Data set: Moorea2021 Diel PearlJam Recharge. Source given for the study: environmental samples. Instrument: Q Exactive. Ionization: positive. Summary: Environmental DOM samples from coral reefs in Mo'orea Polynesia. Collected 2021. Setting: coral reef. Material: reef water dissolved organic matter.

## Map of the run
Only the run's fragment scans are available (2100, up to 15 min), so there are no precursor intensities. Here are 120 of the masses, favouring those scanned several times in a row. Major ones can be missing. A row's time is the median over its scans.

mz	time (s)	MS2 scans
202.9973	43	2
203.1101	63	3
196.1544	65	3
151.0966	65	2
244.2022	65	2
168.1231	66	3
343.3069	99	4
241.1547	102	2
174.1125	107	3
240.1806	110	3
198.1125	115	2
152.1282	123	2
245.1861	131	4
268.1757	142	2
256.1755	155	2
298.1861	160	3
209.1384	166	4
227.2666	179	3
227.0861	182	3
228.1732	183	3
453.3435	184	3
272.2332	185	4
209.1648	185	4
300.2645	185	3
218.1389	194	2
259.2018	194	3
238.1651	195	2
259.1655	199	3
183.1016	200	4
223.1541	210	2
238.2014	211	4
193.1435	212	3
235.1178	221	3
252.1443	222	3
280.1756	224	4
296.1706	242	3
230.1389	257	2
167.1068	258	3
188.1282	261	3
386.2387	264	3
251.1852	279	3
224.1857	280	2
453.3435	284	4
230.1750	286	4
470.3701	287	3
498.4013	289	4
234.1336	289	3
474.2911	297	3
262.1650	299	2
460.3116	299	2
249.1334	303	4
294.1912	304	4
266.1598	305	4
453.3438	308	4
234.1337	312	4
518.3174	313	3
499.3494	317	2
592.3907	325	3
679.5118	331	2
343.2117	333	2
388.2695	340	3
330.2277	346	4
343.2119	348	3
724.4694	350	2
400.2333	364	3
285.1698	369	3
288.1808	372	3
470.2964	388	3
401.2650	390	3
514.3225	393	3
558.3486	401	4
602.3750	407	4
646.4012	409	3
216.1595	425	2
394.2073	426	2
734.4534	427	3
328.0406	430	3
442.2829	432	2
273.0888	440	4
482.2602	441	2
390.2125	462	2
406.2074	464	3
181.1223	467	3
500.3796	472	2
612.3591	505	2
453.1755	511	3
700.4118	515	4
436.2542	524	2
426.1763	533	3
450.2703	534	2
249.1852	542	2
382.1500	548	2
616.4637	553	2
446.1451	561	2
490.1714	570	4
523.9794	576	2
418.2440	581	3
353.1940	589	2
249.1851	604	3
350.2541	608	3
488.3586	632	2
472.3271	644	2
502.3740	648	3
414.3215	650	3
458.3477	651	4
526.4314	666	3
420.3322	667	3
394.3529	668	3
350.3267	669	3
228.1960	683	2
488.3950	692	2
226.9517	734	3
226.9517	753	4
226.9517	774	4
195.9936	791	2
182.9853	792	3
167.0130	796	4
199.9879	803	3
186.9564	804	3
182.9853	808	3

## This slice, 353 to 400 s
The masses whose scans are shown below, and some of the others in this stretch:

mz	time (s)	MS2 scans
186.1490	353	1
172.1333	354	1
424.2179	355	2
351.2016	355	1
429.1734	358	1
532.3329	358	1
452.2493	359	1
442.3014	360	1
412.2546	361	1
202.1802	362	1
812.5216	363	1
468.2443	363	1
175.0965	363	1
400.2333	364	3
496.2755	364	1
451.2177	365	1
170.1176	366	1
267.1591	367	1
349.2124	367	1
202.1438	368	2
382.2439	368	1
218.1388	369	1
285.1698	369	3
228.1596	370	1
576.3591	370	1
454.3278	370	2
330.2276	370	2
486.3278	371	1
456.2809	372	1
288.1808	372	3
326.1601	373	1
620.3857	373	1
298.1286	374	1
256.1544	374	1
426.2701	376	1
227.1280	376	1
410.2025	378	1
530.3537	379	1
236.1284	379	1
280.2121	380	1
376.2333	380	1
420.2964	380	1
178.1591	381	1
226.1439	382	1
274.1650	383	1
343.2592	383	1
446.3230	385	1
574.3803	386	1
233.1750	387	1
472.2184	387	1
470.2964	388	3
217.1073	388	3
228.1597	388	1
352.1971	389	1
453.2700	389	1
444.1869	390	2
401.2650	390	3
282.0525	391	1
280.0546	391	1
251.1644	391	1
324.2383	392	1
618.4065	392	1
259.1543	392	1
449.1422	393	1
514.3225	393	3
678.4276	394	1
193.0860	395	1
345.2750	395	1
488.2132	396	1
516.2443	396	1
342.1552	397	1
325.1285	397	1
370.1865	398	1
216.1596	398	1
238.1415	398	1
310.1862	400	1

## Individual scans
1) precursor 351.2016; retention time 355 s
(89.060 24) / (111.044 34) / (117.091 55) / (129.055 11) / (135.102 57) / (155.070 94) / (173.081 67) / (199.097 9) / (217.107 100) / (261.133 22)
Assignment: Likely formula C16H30O8 ([M+H]+, ion C16H31O8+). Class: Fatty Acyls.
Annotated peaks: m/z 89.060 C4H9O2+ | m/z 111.044 C6H7O2+ | m/z 117.091 C6H13O2+ | m/z 129.055 C6H9O3+ | m/z 135.102 C6H15O3+ | m/z 155.070 C8H11O3+ | m/z 173.081 C8H13O4+ loss of C8H18O4 | m/z 217.107 C10H17O5+ loss of C6H14O3 | m/z 261.133 C12H21O6+ loss of C4H10O2

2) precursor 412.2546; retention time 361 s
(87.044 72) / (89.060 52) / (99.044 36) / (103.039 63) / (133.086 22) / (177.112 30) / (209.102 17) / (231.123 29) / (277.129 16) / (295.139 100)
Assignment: Likely formula C18H34O9 ([M+NH4]+, ion C18H38NO9+). Class: Carboxylic acids and derivatives.
Annotated peaks: m/z 87.044 C4H7O2+ | m/z 89.060 C4H9O2+ | m/z 99.044 C5H7O2+ | m/z 103.039 C4H7O3+ | m/z 133.086 C6H13O3+ | m/z 177.112 C8H17O4+ | m/z 209.102 C8H17O6+ | m/z 295.139 C12H23O8+ loss of C6H15NO

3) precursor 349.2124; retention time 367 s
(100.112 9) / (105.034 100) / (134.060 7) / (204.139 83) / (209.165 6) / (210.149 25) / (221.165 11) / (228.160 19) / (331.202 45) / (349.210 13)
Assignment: Likely formula C19H28N2O4 ([M+H]+, ion C19H29N2O4+). Class: Benzene and substituted derivatives.
Chance of each structure for C19H28N2O4 [M+H]+: O=C(O)CCCCC(=O)NCCCCCCNC(=O)c1ccccc1 (in silico), p=0.15 | something else, p=0.85
Annotated peaks: m/z 100.112 C6H14N+ | m/z 105.034 C7H5O+ | m/z 134.060 C8H8NO+ | m/z 204.139 C13H18NO+ loss of C6H11NO3 | m/z 209.165 C12H21N2O+ loss of C7H8O3 | m/z 210.149 C12H20NO2+ loss of C7H9NO2 | m/z 221.165 C13H21N2O+ loss of C6H8O3 | m/z 228.160 C12H22NO3+ loss of C7H7NO | m/z 331.202 C19H27N2O3+ loss of H2O | m/z 349.210 precursor

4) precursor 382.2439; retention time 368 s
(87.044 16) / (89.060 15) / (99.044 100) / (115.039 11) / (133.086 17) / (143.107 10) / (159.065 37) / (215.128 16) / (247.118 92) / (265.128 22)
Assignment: Likely formula C17H32O8 ([M+NH4]+, ion C17H36NO8+).
Annotated peaks: m/z 87.044 C4H7O2+ | m/z 89.060 C4H9O2+ | m/z 99.044 C5H7O2+ | m/z 115.039 C5H7O3+ | m/z 133.086 C6H13O3+ | m/z 143.107 C8H15O2+ | m/z 159.065 C7H11O4+ | m/z 265.128 C11H21O7+ loss of C6H15NO

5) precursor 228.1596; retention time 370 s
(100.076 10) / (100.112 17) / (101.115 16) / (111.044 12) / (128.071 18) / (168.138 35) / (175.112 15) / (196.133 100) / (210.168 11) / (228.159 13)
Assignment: Ion formula C12H22NO3+; adduct and structure open.
Annotated peaks: m/z 100.076 C5H10NO+ loss of C7H12O2 | m/z 100.112 C6H14N+ loss of C6H8O3 | m/z 111.044 C6H7O2+ loss of C6H15NO | m/z 128.071 C6H10NO2+ loss of C6H12O | m/z 168.138 C10H18NO+ loss of C2H4O2 | m/z 175.112 C12H15O+ loss of 2 H2O + NH3 | m/z 196.133 C11H18NO2+ loss of CH4O | m/z 228.159 precursor

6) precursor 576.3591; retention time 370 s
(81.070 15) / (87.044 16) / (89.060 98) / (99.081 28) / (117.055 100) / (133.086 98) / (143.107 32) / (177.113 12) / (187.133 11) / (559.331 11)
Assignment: Likely formula C25H50O13 ([M+NH4]+, ion C25H54NO13+).
Annotated peaks: m/z 81.070 C6H9+ | m/z 87.044 C4H7O2+ | m/z 89.060 C4H9O2+ | m/z 99.081 C6H11O+ | m/z 117.055 C5H9O3+ | m/z 133.086 C6H13O3+ | m/z 143.107 C8H15O2+ | m/z 177.113 C8H17O4+ | m/z 187.133 C10H19O3+ | m/z 559.331 C25H51O13+ loss of NH3

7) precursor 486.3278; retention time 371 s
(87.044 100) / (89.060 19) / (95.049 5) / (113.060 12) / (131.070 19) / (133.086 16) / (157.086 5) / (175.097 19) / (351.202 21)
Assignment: Likely formula C22H44O10 ([M+NH4]+, ion C22H48NO10+).
Annotated peaks: m/z 87.044 C4H7O2+ | m/z 89.060 C4H9O2+ | m/z 95.049 C6H7O+ | m/z 113.060 C6H9O2+ | m/z 131.070 C6H11O3+ | m/z 133.086 C6H13O3+ | m/z 157.086 C8H13O3+ | m/z 175.097 C8H15O4+

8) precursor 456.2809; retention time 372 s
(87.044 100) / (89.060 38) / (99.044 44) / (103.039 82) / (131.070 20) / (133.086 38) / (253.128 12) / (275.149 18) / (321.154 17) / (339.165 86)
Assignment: Likely formula C20H38O10 ([M+NH4]+, ion C20H42NO10+).
Annotated peaks: m/z 87.044 C4H7O2+ | m/z 89.060 C4H9O2+ | m/z 99.044 C5H7O2+ | m/z 103.039 C4H7O3+ | m/z 131.070 C6H11O3+ | m/z 133.086 C6H13O3+ | m/z 253.128 C10H21O7+ | m/z 339.165 C14H27O9+ loss of C6H15NO

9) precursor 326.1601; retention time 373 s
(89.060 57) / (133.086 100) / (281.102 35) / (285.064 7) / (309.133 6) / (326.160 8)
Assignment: Likely formula C16H20O6 ([M+NH4]+, ion C16H24NO6+).
Annotated peaks: m/z 89.060 C4H9O2+ | m/z 133.086 C6H13O3+ loss of C10H11NO3 | m/z 281.102 C14H17O6+ loss of C2H7N | m/z 309.133 C16H21O6+ loss of NH3 | m/z 326.160 precursor

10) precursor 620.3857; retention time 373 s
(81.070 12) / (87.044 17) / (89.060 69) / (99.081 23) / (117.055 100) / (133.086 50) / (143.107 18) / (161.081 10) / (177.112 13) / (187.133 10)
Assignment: Likely formula C27H54O14 ([M+NH4]+, ion C27H58NO14+).
Annotated peaks: m/z 81.070 C6H9+ | m/z 87.044 C4H7O2+ | m/z 89.060 C4H9O2+ | m/z 99.081 C6H11O+ | m/z 117.055 C5H9O3+ | m/z 133.086 C6H13O3+ | m/z 143.107 C8H15O2+ | m/z 161.081 C7H13O4+ | m/z 177.112 C8H17O4+ | m/z 187.133 C10H19O3+

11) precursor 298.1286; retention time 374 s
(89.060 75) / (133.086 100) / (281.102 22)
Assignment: Likely formula C14H16O6 ([M+NH4]+, ion C14H20NO6+).
Chance of each structure for C14H16O6 [M+NH4]+: O=C1OCCOCCOCCOC(=O)c2ccccc21 (in silico), p=0.13 | O=C1OCCOCCOCCOC(=O)c2cccc1c2, p=0.08 | O=C1OCCOCCOCCOC(=O)c2ccc1cc2, p=0.04 | something else, p=0.75
Annotated peaks: m/z 89.060 C4H9O2+ | m/z 133.086 C6H13O3+ loss of C8H7NO3 | m/z 281.102 C14H17O6+ loss of NH3

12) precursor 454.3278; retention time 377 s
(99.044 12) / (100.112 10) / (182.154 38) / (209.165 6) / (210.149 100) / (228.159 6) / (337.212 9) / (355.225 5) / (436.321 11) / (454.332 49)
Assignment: Likely formula C24H43N3O5 ([M+H]+, ion C24H44N3O5+).
Annotated peaks: m/z 99.044 C5H7O2+ | m/z 100.112 C6H14N+ | m/z 182.154 C11H20NO+ | m/z 209.165 C12H21N2O+ | m/z 210.149 C12H20NO2+ | m/z 228.159 C12H22NO3+ | m/z 337.212 C18H29N2O4+ loss of C6H15NO | m/z 454.332 precursor

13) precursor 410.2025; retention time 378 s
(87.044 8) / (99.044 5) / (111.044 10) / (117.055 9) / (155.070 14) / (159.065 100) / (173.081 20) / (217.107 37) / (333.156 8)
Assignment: Likely formula C17H28O10 ([M+NH4]+, ion C17H32NO10+).
Annotated peaks: m/z 87.044 C4H7O2+ | m/z 99.044 C5H7O2+ | m/z 111.044 C6H7O2+ | m/z 117.055 C5H9O3+ | m/z 155.070 C8H11O3+ | m/z 159.065 C7H11O4+ | m/z 173.081 C8H13O4+ | m/z 217.107 C10H17O5+ loss of C7H15NO5 | m/z 333.156 C15H25O8+ loss of C2H7NO2

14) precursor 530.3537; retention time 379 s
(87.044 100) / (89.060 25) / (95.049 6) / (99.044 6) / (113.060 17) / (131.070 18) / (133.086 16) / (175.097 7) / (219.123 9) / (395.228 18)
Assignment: Likely formula C24H48O11 ([M+NH4]+, ion C24H52NO11+).
Annotated peaks: m/z 87.044 C4H7O2+ | m/z 89.060 C4H9O2+ | m/z 95.049 C6H7O+ | m/z 99.044 C5H7O2+ | m/z 113.060 C6H9O2+ | m/z 131.070 C6H11O3+ | m/z 133.086 C6H13O3+ | m/z 175.097 C8H15O4+ | m/z 219.123 C10H19O5+

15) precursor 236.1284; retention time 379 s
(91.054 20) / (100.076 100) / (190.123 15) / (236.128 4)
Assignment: Likely formula C13H17NO3 ([M+H]+, ion C13H18NO3+).
Annotated peaks: m/z 91.054 C7H7+ loss of C6H11NO3 | m/z 100.076 C5H10NO+ loss of C8H8O2 | m/z 190.123 C12H16NO+ loss of CH2O2 | m/z 236.128 precursor

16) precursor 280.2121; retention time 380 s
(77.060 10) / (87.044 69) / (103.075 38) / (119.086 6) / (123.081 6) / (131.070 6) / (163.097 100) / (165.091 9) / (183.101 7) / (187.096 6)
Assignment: Best ion formula, uncertain: C13H30NO5+.
Annotated peaks: m/z 77.060 C3H9O2+ | m/z 87.044 C4H7O2+ | m/z 103.075 C5H11O2+ loss of C8H19NO3 | m/z 119.086 C9H11+ | m/z 123.081 C8H11O+ | m/z 131.070 C6H11O3+ | m/z 163.097 C7H15O4+ loss of C6H15NO

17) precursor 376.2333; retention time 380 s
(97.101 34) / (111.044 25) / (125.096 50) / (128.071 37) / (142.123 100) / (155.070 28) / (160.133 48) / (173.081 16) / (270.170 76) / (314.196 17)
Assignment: Ion formula C18H34NO7+; adduct and structure open. Class: Fatty Acyls.
Annotated peaks: m/z 97.101 C7H13+ | m/z 111.044 C6H7O2+ | m/z 125.096 C8H13O+ | m/z 128.071 C6H10NO2+ | m/z 142.123 C8H16NO+ | m/z 155.070 C8H11O3+ | m/z 160.133 C8H18NO2+ | m/z 173.081 C8H13O4+ | m/z 270.170 C14H24NO4+ loss of C4H10O3 | m/z 314.196 C16H28NO5+ loss of C2H6O2

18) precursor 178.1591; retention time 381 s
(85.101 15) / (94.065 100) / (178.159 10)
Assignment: Likely formula C12H19N ([M+H]+, ion C12H20N+). Class: Organonitrogen compounds.
Annotated peaks: m/z 85.101 C6H13+ loss of C6H7N | m/z 94.065 C6H8N+ loss of C6H12 | m/z 178.159 precursor

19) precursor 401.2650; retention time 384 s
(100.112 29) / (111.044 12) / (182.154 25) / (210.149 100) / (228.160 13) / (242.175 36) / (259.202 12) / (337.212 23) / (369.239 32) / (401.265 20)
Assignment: Ion formula C20H37N2O6+; adduct and structure open. Class: Fatty Acyls.
Annotated peaks: m/z 100.112 C6H14N+ | m/z 111.044 C6H7O2+ | m/z 182.154 C11H20NO+ | m/z 210.149 C12H20NO2+ loss of C8H17NO4 | m/z 228.160 C12H22NO3+ loss of C8H15NO3 | m/z 242.175 C13H24NO3+ loss of C7H13NO3 | m/z 259.202 C13H27N2O3+ loss of C7H10O3 | m/z 337.212 C18H29N2O4+ | m/z 369.239 C19H33N2O5+ loss of CH4O | m/z 401.265 precursor

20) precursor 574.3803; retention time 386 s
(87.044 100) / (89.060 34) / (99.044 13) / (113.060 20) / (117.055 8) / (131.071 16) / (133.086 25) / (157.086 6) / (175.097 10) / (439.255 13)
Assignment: Likely formula C26H52O12 ([M+NH4]+, ion C26H56NO12+).
Chance of each structure for C26H52O12 [M+NH4]+: CCCCOCCOCCOCCOCCOCCOCCOCCOCCOCCOCCOC(C)=O, p=0.11 | something else, p=0.89
Annotated peaks: m/z 87.044 C4H7O2+ | m/z 89.060 C4H9O2+ | m/z 99.044 C5H7O2+ | m/z 113.060 C6H9O2+ | m/z 117.055 C5H9O3+ | m/z 131.071 C6H11O3+ | m/z 133.086 C6H13O3+ | m/z 157.086 C8H13O3+ | m/z 175.097 C8H15O4+

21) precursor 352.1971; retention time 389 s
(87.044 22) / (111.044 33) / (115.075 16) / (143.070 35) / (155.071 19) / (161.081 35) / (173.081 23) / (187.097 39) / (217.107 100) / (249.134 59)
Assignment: Likely formula C15H26O8 ([M+NH4]+, ion C15H30NO8+).
Annotated peaks: m/z 87.044 C4H7O2+ | m/z 111.044 C6H7O2+ | m/z 115.075 C6H11O2+ | m/z 143.070 C7H11O3+ | m/z 155.071 C8H11O3+ | m/z 161.081 C7H13O4+ loss of C8H17NO4 | m/z 173.081 C8H13O4+ loss of C7H17NO4 | m/z 187.097 C9H15O4+ loss of C6H15NO4 | m/z 217.107 C10H17O5+ loss of C5H13NO3 | m/z 249.134 C11H21O6+ loss of C4H9NO2

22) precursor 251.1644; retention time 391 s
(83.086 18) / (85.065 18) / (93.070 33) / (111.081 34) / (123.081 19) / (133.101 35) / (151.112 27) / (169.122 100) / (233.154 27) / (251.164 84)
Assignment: Ion formula C15H23O3+; adduct and structure open.
Annotated peaks: m/z 83.086 C6H11+ loss of C9H12O3 | m/z 85.065 C5H9O+ loss of C10H14O2 | m/z 93.070 C7H9+ loss of C8H14O3 | m/z 111.081 C7H11O+ loss of C8H12O2 | m/z 123.081 C8H11O+ loss of C7H12O2 | m/z 133.101 C10H13+ loss of C5H10O3 | m/z 151.112 C10H15O+ loss of C5H8O2 | m/z 169.122 C10H17O2+ loss of C5H6O | m/z 233.154 C15H21O2+ loss of H2O | m/z 251.164 precursor

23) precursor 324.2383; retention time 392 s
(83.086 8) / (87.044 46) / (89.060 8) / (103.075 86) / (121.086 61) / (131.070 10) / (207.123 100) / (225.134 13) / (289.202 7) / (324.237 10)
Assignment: Likely formula C15H30O6 ([M+NH4]+, ion C15H34NO6+).
Annotated peaks: m/z 83.086 C6H11+ | m/z 87.044 C4H7O2+ | m/z 89.060 C4H9O2+ | m/z 103.075 C5H11O2+ | m/z 121.086 C5H13O3+ | m/z 131.070 C6H11O3+ | m/z 207.123 C9H19O5+ loss of C6H15NO | m/z 225.134 C9H21O6+ loss of C6H13N | m/z 289.202 C15H29O5+ loss of H2O + NH3 | m/z 324.237 precursor

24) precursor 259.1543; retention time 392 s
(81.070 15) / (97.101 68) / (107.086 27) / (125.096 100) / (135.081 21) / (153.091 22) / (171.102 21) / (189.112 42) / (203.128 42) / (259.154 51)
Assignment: Ion formula C13H23O5+; adduct and structure open.
Annotated peaks: m/z 81.070 C6H9+ loss of C7H14O5 | m/z 97.101 C7H13+ loss of C6H10O5 | m/z 107.086 C8H11+ loss of C5H12O5 | m/z 125.096 C8H13O+ loss of C5H10O4 | m/z 135.081 C9H11O+ | m/z 153.091 C9H13O2+ loss of C4H10O3 | m/z 171.102 C9H15O3+ loss of C4H8O2 | m/z 189.112 C9H17O4+ loss of C4H6O | m/z 203.128 C10H19O4+ loss of C3H4O | m/z 259.154 precursor

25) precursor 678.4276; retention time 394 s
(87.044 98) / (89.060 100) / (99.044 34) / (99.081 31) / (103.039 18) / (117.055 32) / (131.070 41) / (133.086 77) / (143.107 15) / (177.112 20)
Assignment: Likely formula C30H60O15 ([M+NH4]+, ion C30H64NO15+).
Annotated peaks: m/z 87.044 C4H7O2+ | m/z 89.060 C4H9O2+ | m/z 99.044 C5H7O2+ | m/z 99.081 C6H11O+ | m/z 103.039 C4H7O3+ | m/z 117.055 C5H9O3+ | m/z 131.070 C6H11O3+ | m/z 133.086 C6H13O3+ | m/z 143.107 C8H15O2+ | m/z 177.112 C8H17O4+

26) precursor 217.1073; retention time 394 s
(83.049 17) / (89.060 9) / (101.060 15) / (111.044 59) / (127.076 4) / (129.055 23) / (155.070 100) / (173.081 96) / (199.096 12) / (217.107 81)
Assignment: Ion formula C10H17O5+; adduct and structure open.
Annotated peaks: m/z 83.049 C5H7O+ loss of C5H10O4 | m/z 89.060 C4H9O2+ loss of C6H8O3 | m/z 101.060 C5H9O2+ loss of C5H8O3 | m/z 111.044 C6H7O2+ loss of C4H10O3 | m/z 127.076 C7H11O2+ loss of C3H6O3 | m/z 129.055 C6H9O3+ loss of C4H8O2 | m/z 155.070 C8H11O3+ loss of C2H6O2 | m/z 173.081 C8H13O4+ loss of C2H4O | m/z 199.096 C10H15O4+ loss of H2O | m/z 217.107 precursor

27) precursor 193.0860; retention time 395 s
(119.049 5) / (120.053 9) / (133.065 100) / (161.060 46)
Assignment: Ion formula C11H13O3+; adduct and structure open.
Annotated peaks: m/z 119.049 C8H7O+ loss of C3H6O2 | m/z 133.065 C9H9O+ loss of C2H4O2 | m/z 161.060 C10H9O2+ loss of CH4O

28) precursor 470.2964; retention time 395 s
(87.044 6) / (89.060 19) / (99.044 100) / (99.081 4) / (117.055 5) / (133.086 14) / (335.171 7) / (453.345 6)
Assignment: Likely formula C21H40O10 ([M+NH4]+, ion C21H44NO10+).
Annotated peaks: m/z 87.044 C4H7O2+ | m/z 89.060 C4H9O2+ | m/z 99.044 C5H7O2+ | m/z 99.081 C6H11O+ | m/z 117.055 C5H9O3+ | m/z 133.086 C6H13O3+

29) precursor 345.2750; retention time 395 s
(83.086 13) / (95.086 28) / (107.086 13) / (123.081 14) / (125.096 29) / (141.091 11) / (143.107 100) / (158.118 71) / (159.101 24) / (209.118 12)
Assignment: Small ions: 158.118 C8H16NO2+, 143.107 C8H15O2+, 141.091 C8H13O2+, 125.096 C8H13O+, 123.081 C8H11O+, 107.086 C8H11+, 95.086 C7H11+, 83.086 C6H11+. Formula candidates: C18H37N2O4+, score 0.40. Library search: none.

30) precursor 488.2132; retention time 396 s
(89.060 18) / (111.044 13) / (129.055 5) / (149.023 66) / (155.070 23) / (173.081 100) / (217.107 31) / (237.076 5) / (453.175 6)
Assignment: Likely formula C22H30O11 ([M+NH4]+, ion C22H34NO11+). Class: Carboxylic acids and derivatives.
Annotated peaks: m/z 89.060 C4H9O2+ | m/z 111.044 C6H7O2+ | m/z 129.055 C6H9O3+ | m/z 149.023 C8H5O3+ | m/z 155.070 C8H11O3+ | m/z 173.081 C8H13O4+ | m/z 217.107 C10H17O5+ | m/z 237.076 C12H13O5+ | m/z 453.175 C22H29O10+ loss of H2O + NH3

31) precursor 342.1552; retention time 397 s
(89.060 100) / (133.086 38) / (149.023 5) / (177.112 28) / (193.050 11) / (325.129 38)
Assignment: Likely formula C16H20O7 ([M+NH4]+, ion C16H24NO7+). Class: Benzene and substituted derivatives.
Chance of each structure for C16H20O7 [M+NH4]+: O=C1OCCOCCOCCOCCOC(=O)c2cccc1c2, p=0.25 | O=C1OCCOCCOCCOCCOC(=O)c2ccccc21, p=0.24 | something else, p=0.51
Annotated peaks: m/z 89.060 C4H9O2+ | m/z 133.086 C6H13O3+ | m/z 149.023 C8H5O3+ loss of C8H19NO4 | m/z 177.112 C8H17O4+ loss of C8H7NO3 | m/z 193.050 C10H9O4+ loss of C6H15NO3 | m/z 325.129 C16H21O7+ loss of NH3

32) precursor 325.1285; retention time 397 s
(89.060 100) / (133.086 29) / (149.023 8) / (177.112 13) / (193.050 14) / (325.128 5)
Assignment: Comes out with scan 31, and together they fit one molecule, C16H20O7, as [M+NH4]+ there and [M+H]+ here. So this ion is probably C16H21O7+.
Annotated peaks: m/z 89.060 C4H9O2+ | m/z 133.086 C6H13O3+ loss of C10H8O4 | m/z 149.023 C8H5O3+ loss of C8H16O4 | m/z 177.112 C8H17O4+ loss of C8H4O3 | m/z 193.050 C10H9O4+ loss of C6H12O3 | m/z 325.128 precursor

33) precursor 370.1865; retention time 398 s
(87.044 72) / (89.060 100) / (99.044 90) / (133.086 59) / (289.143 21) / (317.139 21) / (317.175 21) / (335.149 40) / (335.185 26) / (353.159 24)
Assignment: Likely formula C18H24O7 ([M+NH4]+, ion C18H28NO7+).
Annotated peaks: m/z 87.044 C4H7O2+ | m/z 89.060 C4H9O2+ | m/z 99.044 C5H7O2+ | m/z 133.086 C6H13O3+ | m/z 289.143 C17H21O4+ | m/z 317.139 C18H21O5+ loss of 2 H2O + NH3 | m/z 335.149 C18H23O6+ loss of H2O + NH3 | m/z 353.159 C18H25O7+ loss of NH3

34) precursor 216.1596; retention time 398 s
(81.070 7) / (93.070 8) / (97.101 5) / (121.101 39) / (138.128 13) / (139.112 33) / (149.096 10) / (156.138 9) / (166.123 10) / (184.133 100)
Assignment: Likely formula C11H21NO3 ([M+H]+, ion C11H22NO3+). Class: Fatty Acyls.
Annotated peaks: m/z 81.070 C6H9+ loss of C5H13NO3 | m/z 93.070 C7H9+ | m/z 97.101 C7H13+ loss of C4H9NO3 | m/z 121.101 C9H13+ | m/z 138.128 C9H16N+ loss of C2H6O3 | m/z 139.112 C9H15O+ loss of C2H7NO2 | m/z 149.096 C10H13O+ | m/z 156.138 C9H18NO+ loss of C2H4O2 | m/z 166.123 C10H16NO+ | m/z 184.133 C10H18NO2+ loss of CH4O

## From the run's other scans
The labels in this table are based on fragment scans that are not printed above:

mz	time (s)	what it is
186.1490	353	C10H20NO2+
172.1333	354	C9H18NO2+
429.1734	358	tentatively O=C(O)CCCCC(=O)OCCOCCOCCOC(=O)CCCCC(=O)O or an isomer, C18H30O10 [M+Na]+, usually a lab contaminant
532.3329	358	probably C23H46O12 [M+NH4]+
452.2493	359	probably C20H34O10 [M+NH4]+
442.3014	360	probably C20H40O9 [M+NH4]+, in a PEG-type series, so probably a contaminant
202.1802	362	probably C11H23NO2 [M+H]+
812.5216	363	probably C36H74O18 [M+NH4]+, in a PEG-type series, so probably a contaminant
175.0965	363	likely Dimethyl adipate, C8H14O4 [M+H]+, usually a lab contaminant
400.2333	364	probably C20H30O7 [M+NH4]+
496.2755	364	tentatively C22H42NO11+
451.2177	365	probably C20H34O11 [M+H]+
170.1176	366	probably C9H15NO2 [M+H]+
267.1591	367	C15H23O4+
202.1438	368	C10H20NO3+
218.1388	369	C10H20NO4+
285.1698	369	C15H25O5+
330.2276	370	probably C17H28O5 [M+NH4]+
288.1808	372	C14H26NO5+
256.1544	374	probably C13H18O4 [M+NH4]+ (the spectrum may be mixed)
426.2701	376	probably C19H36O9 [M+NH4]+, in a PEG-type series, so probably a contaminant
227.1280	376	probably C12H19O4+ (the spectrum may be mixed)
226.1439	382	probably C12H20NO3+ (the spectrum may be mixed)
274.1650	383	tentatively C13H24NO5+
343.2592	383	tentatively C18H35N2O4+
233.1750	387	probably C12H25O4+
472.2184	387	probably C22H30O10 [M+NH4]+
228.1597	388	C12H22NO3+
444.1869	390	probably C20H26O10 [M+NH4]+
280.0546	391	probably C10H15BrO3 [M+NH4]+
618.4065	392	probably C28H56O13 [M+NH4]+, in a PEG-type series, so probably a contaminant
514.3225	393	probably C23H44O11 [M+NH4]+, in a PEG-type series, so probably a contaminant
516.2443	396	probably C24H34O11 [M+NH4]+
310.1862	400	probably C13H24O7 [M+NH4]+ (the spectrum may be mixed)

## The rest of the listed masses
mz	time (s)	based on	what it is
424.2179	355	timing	probably [M+NH4]+ of the molecule that gives 429.1734 (tentatively O=C(O)CCCCC(=O)OCCOCCOCCOC(=O)CCCCC(=O)O or an isomer), usually a lab contaminant
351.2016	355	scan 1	probably C16H30O8 [M+H]+
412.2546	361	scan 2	probably C18H34O9 [M+NH4]+
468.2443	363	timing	probably [M+NH4]+ of the molecule that gives 451.2177 (C20H34O11)
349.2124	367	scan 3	probably C19H28N2O4 [M+H]+
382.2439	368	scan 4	probably C17H32O8 [M+NH4]+, in a PEG-type series, so probably a contaminant
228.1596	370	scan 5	C12H22NO3+
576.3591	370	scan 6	probably C25H50O13 [M+NH4]+
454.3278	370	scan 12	probably C24H43N3O5 [M+H]+
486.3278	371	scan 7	probably C22H44O10 [M+NH4]+, in a PEG-type series, so probably a contaminant
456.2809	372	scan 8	probably C20H38O10 [M+NH4]+
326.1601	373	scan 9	probably C16H20O6 [M+NH4]+
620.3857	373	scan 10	probably C27H54O14 [M+NH4]+
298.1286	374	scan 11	probably C14H16O6 [M+NH4]+
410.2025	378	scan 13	probably C17H28O10 [M+NH4]+
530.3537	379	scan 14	probably C24H48O11 [M+NH4]+, in a PEG-type series, so probably a contaminant
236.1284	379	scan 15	probably C13H17NO3 [M+H]+
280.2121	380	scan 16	tentatively C13H30NO5+
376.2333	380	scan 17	C18H34NO7+
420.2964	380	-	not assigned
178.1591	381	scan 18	probably C12H19N [M+H]+
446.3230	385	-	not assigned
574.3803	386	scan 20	probably C26H52O12 [M+NH4]+, in a PEG-type series, so probably a contaminant
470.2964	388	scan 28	probably C21H40O10 [M+NH4]+, in a PEG-type series, so probably a contaminant
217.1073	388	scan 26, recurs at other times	C10H17O5+ (perhaps background, or a peak's tail)
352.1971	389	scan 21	probably C15H26O8 [M+NH4]+
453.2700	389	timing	probably [M+H]+ of the molecule that gives 470.2964 (C21H40O10), in a PEG-type series, so probably a contaminant
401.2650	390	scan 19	C20H37N2O6+
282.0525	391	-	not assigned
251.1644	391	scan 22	C15H23O3+
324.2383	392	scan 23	probably C15H30O6 [M+NH4]+
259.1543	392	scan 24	C13H23O5+
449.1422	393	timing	probably [M+Na]+ of the molecule that gives 444.1869 (C20H26O10)
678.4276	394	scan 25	probably C30H60O15 [M+NH4]+
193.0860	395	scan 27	C11H13O3+
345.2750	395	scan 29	not assigned
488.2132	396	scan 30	probably C22H30O11 [M+NH4]+
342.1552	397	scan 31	probably C16H20O7 [M+NH4]+
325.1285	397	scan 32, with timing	probably [M+H]+ of the molecule that gives 342.1552 (C16H20O7)
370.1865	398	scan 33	probably C18H24O7 [M+NH4]+
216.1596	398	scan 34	probably C11H21NO3 [M+H]+
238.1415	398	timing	probably [M+Na]+ of the molecule that gives 216.1596 (C11H21NO3)

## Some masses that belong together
- At 358 s, 2 masses probably come from one molecule, tentatively O=C(O)CCCCC(=O)OCCOCCOCCOC(=O)CCCCC(=O)O or an isomer (C18H30O10), usually a lab contaminant: 429.1734 [M+Na]+ and 424.2179 [M+NH4]+.
- At 365 s, 2 masses probably come from one molecule, C20H34O11: 451.2177 [M+H]+ and 468.2443 [M+NH4]+.
- At 388 s, 2 masses probably come from one molecule, C21H40O10, in a PEG-type series, so probably a contaminant: 470.2964 [M+NH4]+ and 453.2700 [M+H]+.
- At 390 s, 2 masses probably come from one molecule, C20H26O10: 444.1869 [M+NH4]+ and 449.1422 [M+Na]+.
- At 397 s, 2 masses probably come from one molecule, C16H20O7: 342.1552 [M+NH4]+ and 325.1285 [M+H]+.
- At 398 s, 2 masses probably come from one molecule, C11H21NO3: 216.1596 [M+H]+ and 238.1415 [M+Na]+.